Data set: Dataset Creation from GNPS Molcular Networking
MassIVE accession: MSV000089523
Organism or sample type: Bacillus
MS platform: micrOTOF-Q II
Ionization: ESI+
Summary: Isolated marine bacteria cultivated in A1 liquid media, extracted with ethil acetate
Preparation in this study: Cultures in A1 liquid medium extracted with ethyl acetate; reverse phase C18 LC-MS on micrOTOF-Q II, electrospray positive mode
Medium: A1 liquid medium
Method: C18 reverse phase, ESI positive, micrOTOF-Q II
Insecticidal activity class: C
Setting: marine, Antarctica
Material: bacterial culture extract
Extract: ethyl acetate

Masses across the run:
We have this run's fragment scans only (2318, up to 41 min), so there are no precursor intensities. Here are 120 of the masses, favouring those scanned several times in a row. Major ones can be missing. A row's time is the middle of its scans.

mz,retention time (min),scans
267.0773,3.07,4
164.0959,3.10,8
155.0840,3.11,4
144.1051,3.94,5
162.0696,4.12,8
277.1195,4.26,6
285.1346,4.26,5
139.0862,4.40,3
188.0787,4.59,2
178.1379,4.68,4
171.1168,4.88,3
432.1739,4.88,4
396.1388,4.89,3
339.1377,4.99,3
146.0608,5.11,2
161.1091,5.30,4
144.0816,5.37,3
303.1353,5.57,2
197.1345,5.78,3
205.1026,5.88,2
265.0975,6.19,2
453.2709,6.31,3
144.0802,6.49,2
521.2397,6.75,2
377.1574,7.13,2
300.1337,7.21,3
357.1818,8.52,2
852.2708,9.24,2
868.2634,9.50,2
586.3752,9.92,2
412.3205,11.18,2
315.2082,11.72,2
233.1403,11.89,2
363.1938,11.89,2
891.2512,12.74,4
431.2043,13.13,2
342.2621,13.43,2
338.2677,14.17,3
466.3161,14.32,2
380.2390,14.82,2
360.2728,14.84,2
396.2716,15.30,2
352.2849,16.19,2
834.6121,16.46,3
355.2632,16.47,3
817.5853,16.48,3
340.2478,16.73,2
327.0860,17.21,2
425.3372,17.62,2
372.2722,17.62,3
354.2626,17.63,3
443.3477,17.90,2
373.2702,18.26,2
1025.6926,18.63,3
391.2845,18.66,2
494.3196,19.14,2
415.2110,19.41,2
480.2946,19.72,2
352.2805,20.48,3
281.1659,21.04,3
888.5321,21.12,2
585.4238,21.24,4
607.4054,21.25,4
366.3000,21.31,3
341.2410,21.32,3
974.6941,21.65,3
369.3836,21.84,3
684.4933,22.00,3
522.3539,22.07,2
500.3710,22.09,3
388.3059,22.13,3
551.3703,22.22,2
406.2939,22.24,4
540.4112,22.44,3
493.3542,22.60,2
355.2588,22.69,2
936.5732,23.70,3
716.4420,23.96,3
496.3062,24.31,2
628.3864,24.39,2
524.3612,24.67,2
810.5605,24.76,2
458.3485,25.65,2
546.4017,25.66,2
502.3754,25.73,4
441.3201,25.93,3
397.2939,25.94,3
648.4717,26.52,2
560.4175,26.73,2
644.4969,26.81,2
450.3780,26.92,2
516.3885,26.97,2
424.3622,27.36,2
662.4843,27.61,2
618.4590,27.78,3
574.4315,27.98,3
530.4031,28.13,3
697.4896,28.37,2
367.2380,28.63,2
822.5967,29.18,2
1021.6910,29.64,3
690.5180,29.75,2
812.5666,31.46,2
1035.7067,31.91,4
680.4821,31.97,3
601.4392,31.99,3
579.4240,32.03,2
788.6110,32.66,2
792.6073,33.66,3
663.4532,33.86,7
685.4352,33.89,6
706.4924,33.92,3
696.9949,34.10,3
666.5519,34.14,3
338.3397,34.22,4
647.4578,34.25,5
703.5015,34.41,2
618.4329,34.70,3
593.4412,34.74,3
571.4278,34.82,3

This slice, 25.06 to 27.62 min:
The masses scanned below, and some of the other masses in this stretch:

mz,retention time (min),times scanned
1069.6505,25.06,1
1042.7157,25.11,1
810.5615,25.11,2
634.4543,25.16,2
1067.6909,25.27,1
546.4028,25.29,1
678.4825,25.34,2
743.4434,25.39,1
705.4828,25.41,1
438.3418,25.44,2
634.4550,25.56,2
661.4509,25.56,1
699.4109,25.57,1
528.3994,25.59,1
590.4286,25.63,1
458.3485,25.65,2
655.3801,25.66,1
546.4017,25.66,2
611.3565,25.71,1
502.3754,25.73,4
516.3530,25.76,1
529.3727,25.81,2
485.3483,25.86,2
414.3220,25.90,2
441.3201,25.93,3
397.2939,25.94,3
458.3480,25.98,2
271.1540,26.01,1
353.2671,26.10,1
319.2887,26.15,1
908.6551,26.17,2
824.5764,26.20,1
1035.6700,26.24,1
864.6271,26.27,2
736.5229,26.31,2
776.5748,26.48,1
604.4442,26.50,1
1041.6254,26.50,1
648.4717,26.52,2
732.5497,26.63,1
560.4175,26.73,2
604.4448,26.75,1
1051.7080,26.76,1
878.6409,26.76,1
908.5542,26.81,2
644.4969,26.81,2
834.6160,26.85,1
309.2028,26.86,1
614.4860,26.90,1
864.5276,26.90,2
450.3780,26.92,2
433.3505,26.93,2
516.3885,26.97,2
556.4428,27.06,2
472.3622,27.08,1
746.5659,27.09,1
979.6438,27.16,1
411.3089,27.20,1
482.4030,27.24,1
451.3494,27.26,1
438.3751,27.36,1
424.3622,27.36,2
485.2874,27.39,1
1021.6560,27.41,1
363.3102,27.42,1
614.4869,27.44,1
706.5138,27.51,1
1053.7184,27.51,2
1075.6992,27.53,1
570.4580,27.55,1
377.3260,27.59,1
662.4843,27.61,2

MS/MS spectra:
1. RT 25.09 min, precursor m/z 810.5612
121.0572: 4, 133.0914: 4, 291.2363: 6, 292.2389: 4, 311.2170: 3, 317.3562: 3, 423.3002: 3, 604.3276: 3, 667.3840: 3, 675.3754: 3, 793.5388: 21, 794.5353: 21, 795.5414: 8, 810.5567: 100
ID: Ion formula probably C41H80NO14+. A better scan would help confirm this. (p = 0.87).
Assigned peaks:
311.2170 C18H31O4+
423.3002 C32H39+
667.3840 C32H59O14+
810.5567 C41H80NO14+ (precursor)

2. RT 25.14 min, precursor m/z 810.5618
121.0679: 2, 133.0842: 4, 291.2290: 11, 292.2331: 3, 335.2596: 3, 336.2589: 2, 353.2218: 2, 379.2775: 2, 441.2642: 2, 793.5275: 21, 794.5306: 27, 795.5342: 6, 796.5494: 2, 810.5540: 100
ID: Ion formula probably C41H80NO14+. (p = 0.89).
Assigned peaks:
133.0842 C6H13O3+
291.2290 C19H31O2+
353.2218 C27H29+
793.5275 C41H77O14+
794.5306 C40H76NO14+
810.5540 C41H80NO14+ (precursor)

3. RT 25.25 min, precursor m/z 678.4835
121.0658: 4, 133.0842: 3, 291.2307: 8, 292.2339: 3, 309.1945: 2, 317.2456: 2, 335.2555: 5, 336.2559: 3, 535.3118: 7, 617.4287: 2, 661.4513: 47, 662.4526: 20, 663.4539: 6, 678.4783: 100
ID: Likely formula C35H64O11 ([M+NH4]+, ion C35H68NO11+). (p = 0.92).
Ranked candidates for C35H64O11 [M+NH4]+:
49% CCCCCCCCCc1ccc(OCCOCCOCCOCCOCCOCCOCCOCCOCCOCCO)cc1
4% CC(C)CCCCCCc1ccc(OCCOCCOCCOCCOCCOCCOCCOCCOCCOCCO)cc1
4% CCCCCCCCCc1ccccc1OCCOCCOCCOCCOCCOCCOCCOCCOCCOCCO
4% CC(C)C(C)CC(C)(C)c1ccc(OCCOCCOCCOCCOCCOCCOCCOCCOCCOCCO)cc1
4% CCCCCCC(C)(C)c1ccc(OCCOCCOCCOCCOCCOCCOCCOCCOCCOCCO)cc1
35% something else
Assigned peaks:
121.0658 C8H9O+
133.0842 C6H13O3+
291.2307 C19H31O2+
335.2555 C21H35O3+
535.3118 C26H47O11+
617.4287 C33H61O10+
661.4513 C35H65O11+
678.4783 C35H68NO11+ (precursor)

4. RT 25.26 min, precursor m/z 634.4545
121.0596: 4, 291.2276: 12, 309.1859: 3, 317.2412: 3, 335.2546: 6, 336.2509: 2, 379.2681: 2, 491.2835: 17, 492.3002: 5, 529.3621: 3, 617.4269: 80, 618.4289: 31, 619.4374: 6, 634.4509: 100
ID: Tentatively Nonoxynol-9, CCCCCCCCCc1ccc(OCCOCCOCCOCCOCCOCCOCCOCCOCCO)cc1 (C33H60O10, [M+NH4]+). (p = 0.52).
Ranked candidates for C33H60O10 [M+NH4]+:
52% Nonoxynol-9, CCCCCCCCCc1ccc(OCCOCCOCCOCCOCCOCCOCCOCCOCCO)cc1
8% CCC(C)CCC(CC)c1ccc(OCCOCCOCCOCCOCCOCCOCCOCCOCCO)cc1
7% CCC(C)CC(C)(CC)c1ccc(OCCOCCOCCOCCOCCOCCOCCOCCOCCO)cc1
3% CCCCCCC(C)(C)c1ccc(OCCOCCOCCOCCOCCOCCOCCOCCOCCO)cc1
30% something else
Assigned peaks:
291.2276 C19H31O2+
335.2546 C21H35O3+
491.2835 C24H43O10+
617.4269 C33H61O10+
634.4509 C33H64NO10+ (precursor)

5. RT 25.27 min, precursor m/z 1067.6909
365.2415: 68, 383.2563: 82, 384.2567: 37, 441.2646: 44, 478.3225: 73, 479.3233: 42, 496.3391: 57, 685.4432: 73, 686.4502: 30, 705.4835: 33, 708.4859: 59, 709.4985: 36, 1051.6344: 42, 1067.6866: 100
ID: Ion formula probably C53H95N8O14+. This ion alone may not settle the call. (p = 0.68)

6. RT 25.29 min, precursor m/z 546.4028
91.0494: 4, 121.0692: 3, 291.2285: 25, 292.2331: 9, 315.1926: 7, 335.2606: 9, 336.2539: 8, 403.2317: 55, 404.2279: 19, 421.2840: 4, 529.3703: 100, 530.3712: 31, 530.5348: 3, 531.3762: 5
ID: Likely formula C29H52O8 ([M+NH4]+, ion C29H56NO8+). (p = 0.86).
Ranked candidates for C29H52O8 [M+NH4]+:
8% CCCCCCC(C)(C)c1ccc(OCCOCCOCCOCCOCCOCCOCCO)cc1
5% CCCCCCCCCc1ccc(OCCOCCOCCOCCOCCOCCOCCO)cc1
87% something else
Assigned peaks:
291.2285 C19H31O2+
403.2317 C20H35O8+
404.2279 C19H34NO8+
529.3703 C29H53O8+

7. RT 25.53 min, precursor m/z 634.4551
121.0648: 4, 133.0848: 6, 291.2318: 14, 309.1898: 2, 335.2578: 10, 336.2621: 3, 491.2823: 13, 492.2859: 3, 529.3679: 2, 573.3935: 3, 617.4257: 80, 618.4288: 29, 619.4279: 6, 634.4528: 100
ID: Tentatively Nonoxynol-9, CCCCCCCCCc1ccc(OCCOCCOCCOCCOCCOCCOCCOCCOCCO)cc1 (C33H60O10, [M+NH4]+). (p = 0.53).
Ranked candidates for C33H60O10 [M+NH4]+:
53% Nonoxynol-9, CCCCCCCCCc1ccc(OCCOCCOCCOCCOCCOCCOCCOCCOCCO)cc1
8% CCC(C)CCC(CC)c1ccc(OCCOCCOCCOCCOCCOCCOCCOCCOCCO)cc1
7% CCC(C)CC(C)(CC)c1ccc(OCCOCCOCCOCCOCCOCCOCCOCCOCCO)cc1
3% CCCCCCC(C)(C)c1ccc(OCCOCCOCCOCCOCCOCCOCCOCCOCCO)cc1
29% something else
Assigned peaks:
121.0648 C8H9O+
133.0848 C6H13O3+
291.2318 C19H31O2+
335.2578 C21H35O3+
491.2823 C24H43O10+
617.4257 C33H61O10+
634.4528 C33H64NO10+ (precursor)

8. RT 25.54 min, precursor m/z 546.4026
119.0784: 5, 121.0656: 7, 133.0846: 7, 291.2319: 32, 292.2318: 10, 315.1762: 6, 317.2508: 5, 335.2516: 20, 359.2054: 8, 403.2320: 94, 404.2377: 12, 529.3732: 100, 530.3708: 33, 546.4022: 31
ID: The ion is C29H56NO8+. (p = 0.92). Class: Benzene and substituted derivatives.
Assigned peaks:
121.0656 C8H9O+
291.2319 C19H31O2+
315.1762 C16H27O6+
359.2054 C18H31O7+
403.2320 C20H35O8+
529.3732 C29H53O8+
530.3708 C28H52NO8+
546.4022 C29H56NO8+ (precursor)

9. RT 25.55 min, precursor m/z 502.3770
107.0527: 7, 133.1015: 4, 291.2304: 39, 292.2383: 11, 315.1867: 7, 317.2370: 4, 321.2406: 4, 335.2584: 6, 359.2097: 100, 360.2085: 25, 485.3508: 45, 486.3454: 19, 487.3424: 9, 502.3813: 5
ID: Likely formula C27H48O7 ([M+NH4]+, ion C27H52NO7+).

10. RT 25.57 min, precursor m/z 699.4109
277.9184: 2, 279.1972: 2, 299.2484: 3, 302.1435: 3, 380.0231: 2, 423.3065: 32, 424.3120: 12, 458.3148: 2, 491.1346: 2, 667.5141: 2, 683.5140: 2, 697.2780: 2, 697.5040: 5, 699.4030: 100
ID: Ion formula probably C38H60NaO10+. A better scan would help confirm this. (p = 0.69).
Assigned peaks:
279.1972 C17H27O3+
699.4030 C38H60NaO10+ (precursor)

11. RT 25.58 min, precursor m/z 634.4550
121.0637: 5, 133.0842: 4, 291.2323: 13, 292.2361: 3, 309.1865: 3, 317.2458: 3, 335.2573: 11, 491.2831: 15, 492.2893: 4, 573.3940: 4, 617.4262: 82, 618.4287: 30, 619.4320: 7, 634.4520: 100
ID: Tentatively Nonoxynol-9, CCCCCCCCCc1ccc(OCCOCCOCCOCCOCCOCCOCCOCCOCCO)cc1 (C33H60O10, [M+NH4]+). (p = 0.53).
Ranked candidates for C33H60O10 [M+NH4]+:
53% Nonoxynol-9, CCCCCCCCCc1ccc(OCCOCCOCCOCCOCCOCCOCCOCCOCCO)cc1
8% CCC(C)CCC(CC)c1ccc(OCCOCCOCCOCCOCCOCCOCCOCCOCCO)cc1
7% CCC(C)CC(C)(CC)c1ccc(OCCOCCOCCOCCOCCOCCOCCOCCOCCO)cc1
3% CCCCCCC(C)(C)c1ccc(OCCOCCOCCOCCOCCOCCOCCOCCOCCO)cc1
29% something else
Assigned peaks:
121.0637 C8H9O+
133.0842 C6H13O3+
291.2323 C19H31O2+
335.2573 C21H35O3+
491.2831 C24H43O10+
573.3940 C31H57O9+
617.4262 C33H61O10+
634.4520 C33H64NO10+ (precursor)

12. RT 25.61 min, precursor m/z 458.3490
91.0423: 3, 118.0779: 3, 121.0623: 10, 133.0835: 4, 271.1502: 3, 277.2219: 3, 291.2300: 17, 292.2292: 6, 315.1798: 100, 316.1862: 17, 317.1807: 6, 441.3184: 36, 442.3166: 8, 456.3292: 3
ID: Likely formula C25H44O6 ([M+NH4]+, ion C25H48NO6+). (p = 0.90).
Ranked candidates for C25H44O6 [M+NH4]+:
26% CCCCCCC(C)(C)c1ccc(OCCOCCOCCOCCOCCO)cc1
11% CCCCCCCCCc1ccc(OCCOCCOCCOCCOCCO)cc1
4% CCCCCC(C)(CC)c1ccc(OCCOCCOCCOCCOCCO)cc1
59% something else
Assigned peaks:
315.1798 C16H27O6+
441.3184 C25H45O6+
442.3166 C24H44NO6+

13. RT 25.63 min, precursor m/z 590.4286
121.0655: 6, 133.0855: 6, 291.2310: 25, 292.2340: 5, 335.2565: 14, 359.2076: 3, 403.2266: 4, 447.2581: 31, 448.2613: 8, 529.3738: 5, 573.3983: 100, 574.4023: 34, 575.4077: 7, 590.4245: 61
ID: Ion formula probably C31H60NO9+. (p = 0.57).
Ranked candidates for C31H56O9 [M+NH4]+:
13% CCCCCCCCCc1ccc(OCCOCCOCCOCCOCCOCCOCCOCCO)cc1
7% CCCCCCC(C)(C)c1ccc(OCCOCCOCCOCCOCCOCCOCCOCCO)cc1
80% something else
Assigned peaks:
121.0655 C8H9O+
291.2310 C19H31O2+
447.2581 C22H39O9+
529.3738 C29H53O8+
573.3983 C31H57O9+
590.4245 C31H60NO9+ (precursor)

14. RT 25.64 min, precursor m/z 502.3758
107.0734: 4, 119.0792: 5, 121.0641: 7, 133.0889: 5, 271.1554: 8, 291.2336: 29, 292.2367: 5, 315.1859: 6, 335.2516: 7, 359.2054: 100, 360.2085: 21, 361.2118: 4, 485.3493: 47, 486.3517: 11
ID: Likely formula C27H48O7 ([M+NH4]+, ion C27H52NO7+). (p = 0.95).
Ranked candidates for C27H48O7 [M+NH4]+:
16% CCCCCCC(C)(C)c1ccc(OCCOCCOCCOCCOCCOCCO)cc1
4% CCCCCCCCCc1ccc(OCCOCCOCCOCCOCCOCCO)cc1
80% something else
Assigned peaks:
121.0641 C8H9O+
359.2054 C18H31O7+
485.3493 C27H49O7+

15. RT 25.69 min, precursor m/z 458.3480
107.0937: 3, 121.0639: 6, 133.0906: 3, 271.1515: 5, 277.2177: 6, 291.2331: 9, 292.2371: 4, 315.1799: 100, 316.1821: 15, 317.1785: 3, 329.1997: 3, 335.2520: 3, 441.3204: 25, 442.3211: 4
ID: Likely formula C25H44O6 ([M+NH4]+, ion C25H48NO6+). (p = 0.90).
Ranked candidates for C25H44O6 [M+NH4]+:
26% CCCCCCC(C)(C)c1ccc(OCCOCCOCCOCCOCCO)cc1
11% CCCCCCCCCc1ccc(OCCOCCOCCOCCOCCO)cc1
4% CCCCCC(C)(CC)c1ccc(OCCOCCOCCOCCOCCO)cc1
59% something else
Assigned peaks:
121.0639 C8H9O+
271.1515 C14H23O5+
315.1799 C16H27O6+
441.3204 C25H45O6+

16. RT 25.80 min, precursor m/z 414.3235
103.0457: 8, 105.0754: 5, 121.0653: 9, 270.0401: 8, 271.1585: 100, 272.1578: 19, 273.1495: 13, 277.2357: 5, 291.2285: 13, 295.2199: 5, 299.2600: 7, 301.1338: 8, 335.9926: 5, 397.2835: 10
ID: The ion is C23H44NO5+. A better scan would help confirm this. Some main peaks are unassigned, so the spectrum may be mixed.

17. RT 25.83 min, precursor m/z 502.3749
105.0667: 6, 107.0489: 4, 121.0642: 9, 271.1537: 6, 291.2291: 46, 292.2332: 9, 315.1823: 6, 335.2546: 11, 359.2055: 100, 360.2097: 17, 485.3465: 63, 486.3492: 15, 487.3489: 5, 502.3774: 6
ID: Likely formula C27H48O7 ([M+NH4]+, ion C27H52NO7+). (p = 0.95).
Ranked candidates for C27H48O7 [M+NH4]+:
16% CCCCCCC(C)(C)c1ccc(OCCOCCOCCOCCOCCOCCO)cc1
4% CCCCCCCCCc1ccc(OCCOCCOCCOCCOCCOCCO)cc1
80% something else
Assigned peaks:
121.0642 C8H9O+
271.1537 C14H23O5+
315.1823 C16H27O6+
359.2055 C18H31O7+
485.3465 C27H49O7+
502.3774 C27H52NO7+ (precursor)

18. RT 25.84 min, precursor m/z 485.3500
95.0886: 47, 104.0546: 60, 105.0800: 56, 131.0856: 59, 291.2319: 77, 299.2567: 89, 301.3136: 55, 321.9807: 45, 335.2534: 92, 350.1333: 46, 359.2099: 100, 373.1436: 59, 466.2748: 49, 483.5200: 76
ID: Ion formula probably C27H49O7+. This ion alone may not settle the call. Some main peaks are unassigned, so the spectrum may be mixed.

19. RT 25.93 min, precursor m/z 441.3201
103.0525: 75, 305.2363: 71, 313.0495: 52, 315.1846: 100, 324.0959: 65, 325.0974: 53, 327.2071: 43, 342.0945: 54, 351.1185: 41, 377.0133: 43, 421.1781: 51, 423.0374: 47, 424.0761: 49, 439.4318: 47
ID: Ion formula probably C25H45O6+. This ion alone may not settle the call. Some main peaks are unassigned, so the spectrum may be mixed.

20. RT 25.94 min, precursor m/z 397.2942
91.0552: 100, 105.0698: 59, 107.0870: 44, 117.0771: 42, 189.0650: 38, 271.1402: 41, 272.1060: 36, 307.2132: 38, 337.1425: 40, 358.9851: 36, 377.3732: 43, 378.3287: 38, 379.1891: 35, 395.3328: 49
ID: The ion is C23H41O5+. This ion alone may not settle the call.

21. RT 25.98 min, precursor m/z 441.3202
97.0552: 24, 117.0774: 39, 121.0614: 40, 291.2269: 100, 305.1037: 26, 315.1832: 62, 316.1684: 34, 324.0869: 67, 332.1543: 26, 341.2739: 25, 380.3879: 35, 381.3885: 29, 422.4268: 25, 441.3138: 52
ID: Ion formula probably C25H45O6+. This ion alone may not settle the call. Some main peaks are unassigned, so the spectrum may be mixed.

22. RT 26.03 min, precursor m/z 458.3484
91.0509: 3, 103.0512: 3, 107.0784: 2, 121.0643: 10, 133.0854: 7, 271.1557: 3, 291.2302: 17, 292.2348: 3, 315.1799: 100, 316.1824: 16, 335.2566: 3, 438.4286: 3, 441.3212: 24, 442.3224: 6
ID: Likely formula C25H44O6 ([M+NH4]+, ion C25H48NO6+). (p = 0.93).
Ranked candidates for C25H44O6 [M+NH4]+:
26% CCCCCCC(C)(C)c1ccc(OCCOCCOCCOCCOCCO)cc1
11% CCCCCCCCCc1ccc(OCCOCCOCCOCCOCCO)cc1
4% CCCCCC(C)(CC)c1ccc(OCCOCCOCCOCCOCCO)cc1
59% something else
Assigned peaks:
121.0643 C8H9O+
315.1799 C16H27O6+
441.3212 C25H45O6+

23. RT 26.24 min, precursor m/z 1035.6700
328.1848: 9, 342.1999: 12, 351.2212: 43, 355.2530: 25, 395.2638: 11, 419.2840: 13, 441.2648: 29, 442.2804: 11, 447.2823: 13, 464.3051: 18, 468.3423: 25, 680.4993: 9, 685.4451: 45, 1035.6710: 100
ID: Unassigned.

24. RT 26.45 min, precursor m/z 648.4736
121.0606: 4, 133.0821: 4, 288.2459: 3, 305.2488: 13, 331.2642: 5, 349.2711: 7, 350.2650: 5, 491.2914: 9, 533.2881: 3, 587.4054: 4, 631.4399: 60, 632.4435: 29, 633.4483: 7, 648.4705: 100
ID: Likely formula C34H62O10 ([M+NH4]+, ion C34H66NO10+). A better scan would help confirm this. (p = 0.72).
Ranked candidates for C34H62O10 [M+NH4]+:
12% CCCCCCCCCCc1ccc(OCCOCCOCCOCCOCCOCCOCCOCCOCCO)cc1 (in silico)
5% CCC(C)(C)c1ccc(OCCOCCOCCOCCOCCOCCOCCOCCOCCO)c(C(C)(C)CC)c1
83% something else
Assigned peaks:
305.2488 C20H33O2+
331.2642 C22H35O2+
349.2711 C22H37O3+
350.2650 C21H36NO3+
631.4399 C34H63O10+
648.4705 C34H66NO10+ (precursor)

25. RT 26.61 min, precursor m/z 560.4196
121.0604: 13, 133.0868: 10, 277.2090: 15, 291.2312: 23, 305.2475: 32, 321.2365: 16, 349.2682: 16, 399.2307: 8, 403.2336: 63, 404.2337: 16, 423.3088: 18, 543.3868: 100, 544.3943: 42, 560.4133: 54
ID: Likely formula C30H54O8 ([M+NH4]+, ion C30H58NO8+). (p = 0.89).
Assigned peaks:
291.2312 C19H31O2+
305.2475 C20H33O2+
403.2336 C20H35O8+
543.3868 C30H55O8+
560.4133 C30H58NO8+ (precursor)

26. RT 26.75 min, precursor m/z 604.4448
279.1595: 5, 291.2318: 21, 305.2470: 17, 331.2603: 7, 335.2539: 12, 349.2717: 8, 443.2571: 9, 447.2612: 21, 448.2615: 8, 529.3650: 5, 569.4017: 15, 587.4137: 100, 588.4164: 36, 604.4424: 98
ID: Likely formula C32H58O9 ([M+NH4]+, ion C32H62NO9+). (p = 0.87).
Assigned peaks:
279.1595 C16H23O4+
291.2318 C19H31O2+
305.2470 C20H33O2+
331.2603 C22H35O2+
447.2612 C22H39O9+
529.3650 C29H53O8+
569.4017 C32H57O8+
587.4137 C32H59O9+
604.4424 C32H62NO9+ (precursor)

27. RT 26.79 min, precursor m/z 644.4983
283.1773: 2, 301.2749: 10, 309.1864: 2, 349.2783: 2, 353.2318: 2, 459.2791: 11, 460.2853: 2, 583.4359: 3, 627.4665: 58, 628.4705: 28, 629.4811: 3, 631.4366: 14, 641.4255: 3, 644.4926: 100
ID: Likely formula C32H66O11 ([M+NH4]+, ion C32H70NO11+). (p = 0.75).
Ranked candidates for C32H66O11 [M+NH4]+:
49% CCCCCCCCCCCCOCCOCCOCCOCCOCCOCCOCCOCCOCCOCCO
51% something else
Assigned peaks:
459.2791 C20H43O11+
583.4359 C30H63O10+
627.4665 C32H67O11+
644.4926 C32H70NO11+ (precursor)

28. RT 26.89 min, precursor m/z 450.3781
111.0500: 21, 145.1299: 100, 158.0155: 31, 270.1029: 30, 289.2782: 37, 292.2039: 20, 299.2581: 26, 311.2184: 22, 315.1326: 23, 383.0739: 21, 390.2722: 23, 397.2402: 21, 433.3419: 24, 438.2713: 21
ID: No annotation.

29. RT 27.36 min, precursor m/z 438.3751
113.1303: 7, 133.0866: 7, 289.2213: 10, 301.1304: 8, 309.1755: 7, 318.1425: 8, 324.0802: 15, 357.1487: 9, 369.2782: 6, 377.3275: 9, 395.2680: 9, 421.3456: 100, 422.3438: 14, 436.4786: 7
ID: Likely formula C23H48O6 ([M+NH4]+, ion C23H52NO6+). (p = 0.86). Class: Organooxygen compounds. A better scan would help confirm this.
Ranked candidates for C23H48O6 [M+NH4]+:
30% 2-[2-[2-[2-(2-tridecoxyethoxy)ethoxy]ethoxy]ethoxy]ethanol, CCCCCCCCCCCCCOCCOCCOCCOCCOCCO
70% something else
Assigned peaks:
113.1303 C8H17+
377.3275 C21H45O5+
421.3456 C23H49O6+
422.3438 C22H48NO6+

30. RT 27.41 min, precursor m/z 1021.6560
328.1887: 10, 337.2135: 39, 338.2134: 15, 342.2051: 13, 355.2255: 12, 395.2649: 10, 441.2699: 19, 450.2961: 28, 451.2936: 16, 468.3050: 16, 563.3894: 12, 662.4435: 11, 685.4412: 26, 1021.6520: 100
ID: Not annotated.

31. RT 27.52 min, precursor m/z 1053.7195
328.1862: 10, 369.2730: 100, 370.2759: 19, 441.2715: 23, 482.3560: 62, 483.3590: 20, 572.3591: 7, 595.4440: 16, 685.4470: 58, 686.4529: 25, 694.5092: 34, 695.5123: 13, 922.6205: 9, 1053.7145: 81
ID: Ion formula probably C53H97N8O13+. (p = 0.86)

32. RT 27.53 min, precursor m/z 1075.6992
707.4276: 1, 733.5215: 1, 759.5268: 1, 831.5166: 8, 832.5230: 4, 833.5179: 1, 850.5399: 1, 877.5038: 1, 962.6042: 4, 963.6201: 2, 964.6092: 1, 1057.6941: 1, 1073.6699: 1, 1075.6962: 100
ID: Ion formula probably C53H96N8NaO13+. This ion alone may not settle the call. (p = 0.84).
Assigned peaks:
1057.6941 C53H94N8NaO12+
1075.6962 C53H96N8NaO13+ (precursor)

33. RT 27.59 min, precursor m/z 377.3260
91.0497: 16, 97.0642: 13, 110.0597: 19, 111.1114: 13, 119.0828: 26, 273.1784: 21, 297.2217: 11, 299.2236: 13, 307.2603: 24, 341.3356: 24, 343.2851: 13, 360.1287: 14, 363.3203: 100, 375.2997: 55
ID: Ion formula probably C21H45O5+. This ion alone may not settle the call. Some main peaks are unassigned, so the spectrum may be mixed.

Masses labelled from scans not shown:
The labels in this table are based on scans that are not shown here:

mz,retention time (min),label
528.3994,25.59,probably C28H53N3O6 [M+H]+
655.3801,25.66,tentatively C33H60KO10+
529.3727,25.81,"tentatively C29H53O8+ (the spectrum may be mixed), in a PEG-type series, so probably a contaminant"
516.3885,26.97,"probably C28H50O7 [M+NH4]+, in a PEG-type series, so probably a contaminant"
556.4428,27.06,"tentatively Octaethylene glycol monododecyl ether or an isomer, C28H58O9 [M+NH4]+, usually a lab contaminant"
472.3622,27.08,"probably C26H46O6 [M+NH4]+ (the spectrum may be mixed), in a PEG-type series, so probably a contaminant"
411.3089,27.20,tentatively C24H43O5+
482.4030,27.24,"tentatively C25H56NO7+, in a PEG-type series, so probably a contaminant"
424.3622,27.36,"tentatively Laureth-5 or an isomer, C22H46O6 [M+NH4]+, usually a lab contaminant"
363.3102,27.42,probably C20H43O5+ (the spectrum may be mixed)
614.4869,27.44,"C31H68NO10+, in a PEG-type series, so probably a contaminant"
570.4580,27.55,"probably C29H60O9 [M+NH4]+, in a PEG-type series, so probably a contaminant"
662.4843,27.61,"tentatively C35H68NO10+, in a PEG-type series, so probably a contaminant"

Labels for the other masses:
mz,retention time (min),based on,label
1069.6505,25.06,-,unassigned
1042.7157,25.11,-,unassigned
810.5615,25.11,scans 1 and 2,tentatively C41H80NO14+
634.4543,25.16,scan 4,"tentatively Nonoxynol-9, C33H60O10 [M+NH4]+, usually a lab contaminant"
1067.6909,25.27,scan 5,tentatively C53H95N8O14+
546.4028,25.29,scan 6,"probably C29H52O8 [M+NH4]+, in a PEG-type series, so probably a contaminant"
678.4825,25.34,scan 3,"probably C35H64O11 [M+NH4]+, in a PEG-type series, so probably a contaminant"
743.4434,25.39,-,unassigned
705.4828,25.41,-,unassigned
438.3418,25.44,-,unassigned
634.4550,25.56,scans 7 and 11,"tentatively Nonoxynol-9, C33H60O10 [M+NH4]+, usually a lab contaminant"
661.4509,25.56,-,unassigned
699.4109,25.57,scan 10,tentatively C38H60NaO10+
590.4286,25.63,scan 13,"tentatively C31H60NO9+, in a PEG-type series, so probably a contaminant"
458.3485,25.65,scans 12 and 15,"probably C25H44O6 [M+NH4]+, in a PEG-type series, so probably a contaminant"
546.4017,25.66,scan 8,"C29H56NO8+, in a PEG-type series, so probably a contaminant"
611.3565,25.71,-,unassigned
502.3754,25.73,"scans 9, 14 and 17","probably C27H48O7 [M+NH4]+, in a PEG-type series, so probably a contaminant"
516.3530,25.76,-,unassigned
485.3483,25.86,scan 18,"tentatively C27H49O7+ (the spectrum may be mixed), in a PEG-type series, so probably a contaminant"
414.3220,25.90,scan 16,"probably C23H44NO5+ (the spectrum may be mixed), in a PEG-type series, so probably a contaminant"
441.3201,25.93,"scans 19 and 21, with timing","probably [M+H]+ of the molecule that gives 458.3480 (C25H44O6), in a PEG-type series, so probably a contaminant"
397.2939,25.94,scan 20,"probably C23H41O5+, in a PEG-type series, so probably a contaminant"
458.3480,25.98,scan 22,"probably C25H44O6 [M+NH4]+, in a PEG-type series, so probably a contaminant"
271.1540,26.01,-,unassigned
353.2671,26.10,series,"likely an ethoxylated polymer, in a series 44.026 Da apart in neutral mass"
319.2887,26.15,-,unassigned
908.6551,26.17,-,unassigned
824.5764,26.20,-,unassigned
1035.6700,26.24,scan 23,unassigned
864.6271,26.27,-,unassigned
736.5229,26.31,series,"likely an ethoxylated polymer, in a series 44.026 Da apart in neutral mass"
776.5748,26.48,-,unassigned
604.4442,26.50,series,"likely an ethoxylated polymer, in a series 44.026 Da apart in neutral mass"
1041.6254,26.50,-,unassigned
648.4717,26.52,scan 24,"probably C34H62O10 [M+NH4]+, in a PEG-type series, so probably a contaminant"
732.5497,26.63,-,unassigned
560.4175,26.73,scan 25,"probably C30H54O8 [M+NH4]+, in a PEG-type series, so probably a contaminant"
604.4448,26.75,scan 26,"probably C32H58O9 [M+NH4]+, in a PEG-type series, so probably a contaminant"
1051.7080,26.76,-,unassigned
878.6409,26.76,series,"likely an ethoxylated polymer, in a series 44.026 Da apart in neutral mass"
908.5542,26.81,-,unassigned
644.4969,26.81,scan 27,"probably C32H66O11 [M+NH4]+, in a PEG-type series, so probably a contaminant"
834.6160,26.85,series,"likely an ethoxylated polymer, in a series 44.026 Da apart in neutral mass"
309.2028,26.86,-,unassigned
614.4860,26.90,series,"likely an ethoxylated polymer, in a series 44.026 Da apart in neutral mass"
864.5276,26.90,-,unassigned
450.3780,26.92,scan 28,unassigned
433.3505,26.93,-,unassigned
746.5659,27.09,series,"likely an ethoxylated polymer, in a series 44.026 Da apart in neutral mass"
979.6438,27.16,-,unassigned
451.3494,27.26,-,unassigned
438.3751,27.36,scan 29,"probably C23H48O6 [M+NH4]+, in a PEG-type series, so probably a contaminant"
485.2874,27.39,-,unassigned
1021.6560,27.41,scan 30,unassigned
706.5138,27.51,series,"likely an ethoxylated polymer, in a series 44.026 Da apart in neutral mass"
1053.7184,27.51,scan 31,tentatively C53H97N8O13+
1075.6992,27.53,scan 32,tentatively C53H96N8NaO13+
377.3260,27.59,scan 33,tentatively C21H45O5+ (the spectrum may be mixed)

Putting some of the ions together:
- At 25.98 min, 2 masses probably come from one molecule, C25H44O6, in a PEG-type series, so probably a contaminant: 458.3480 [M+NH4]+ and 441.3201 [M+H]+.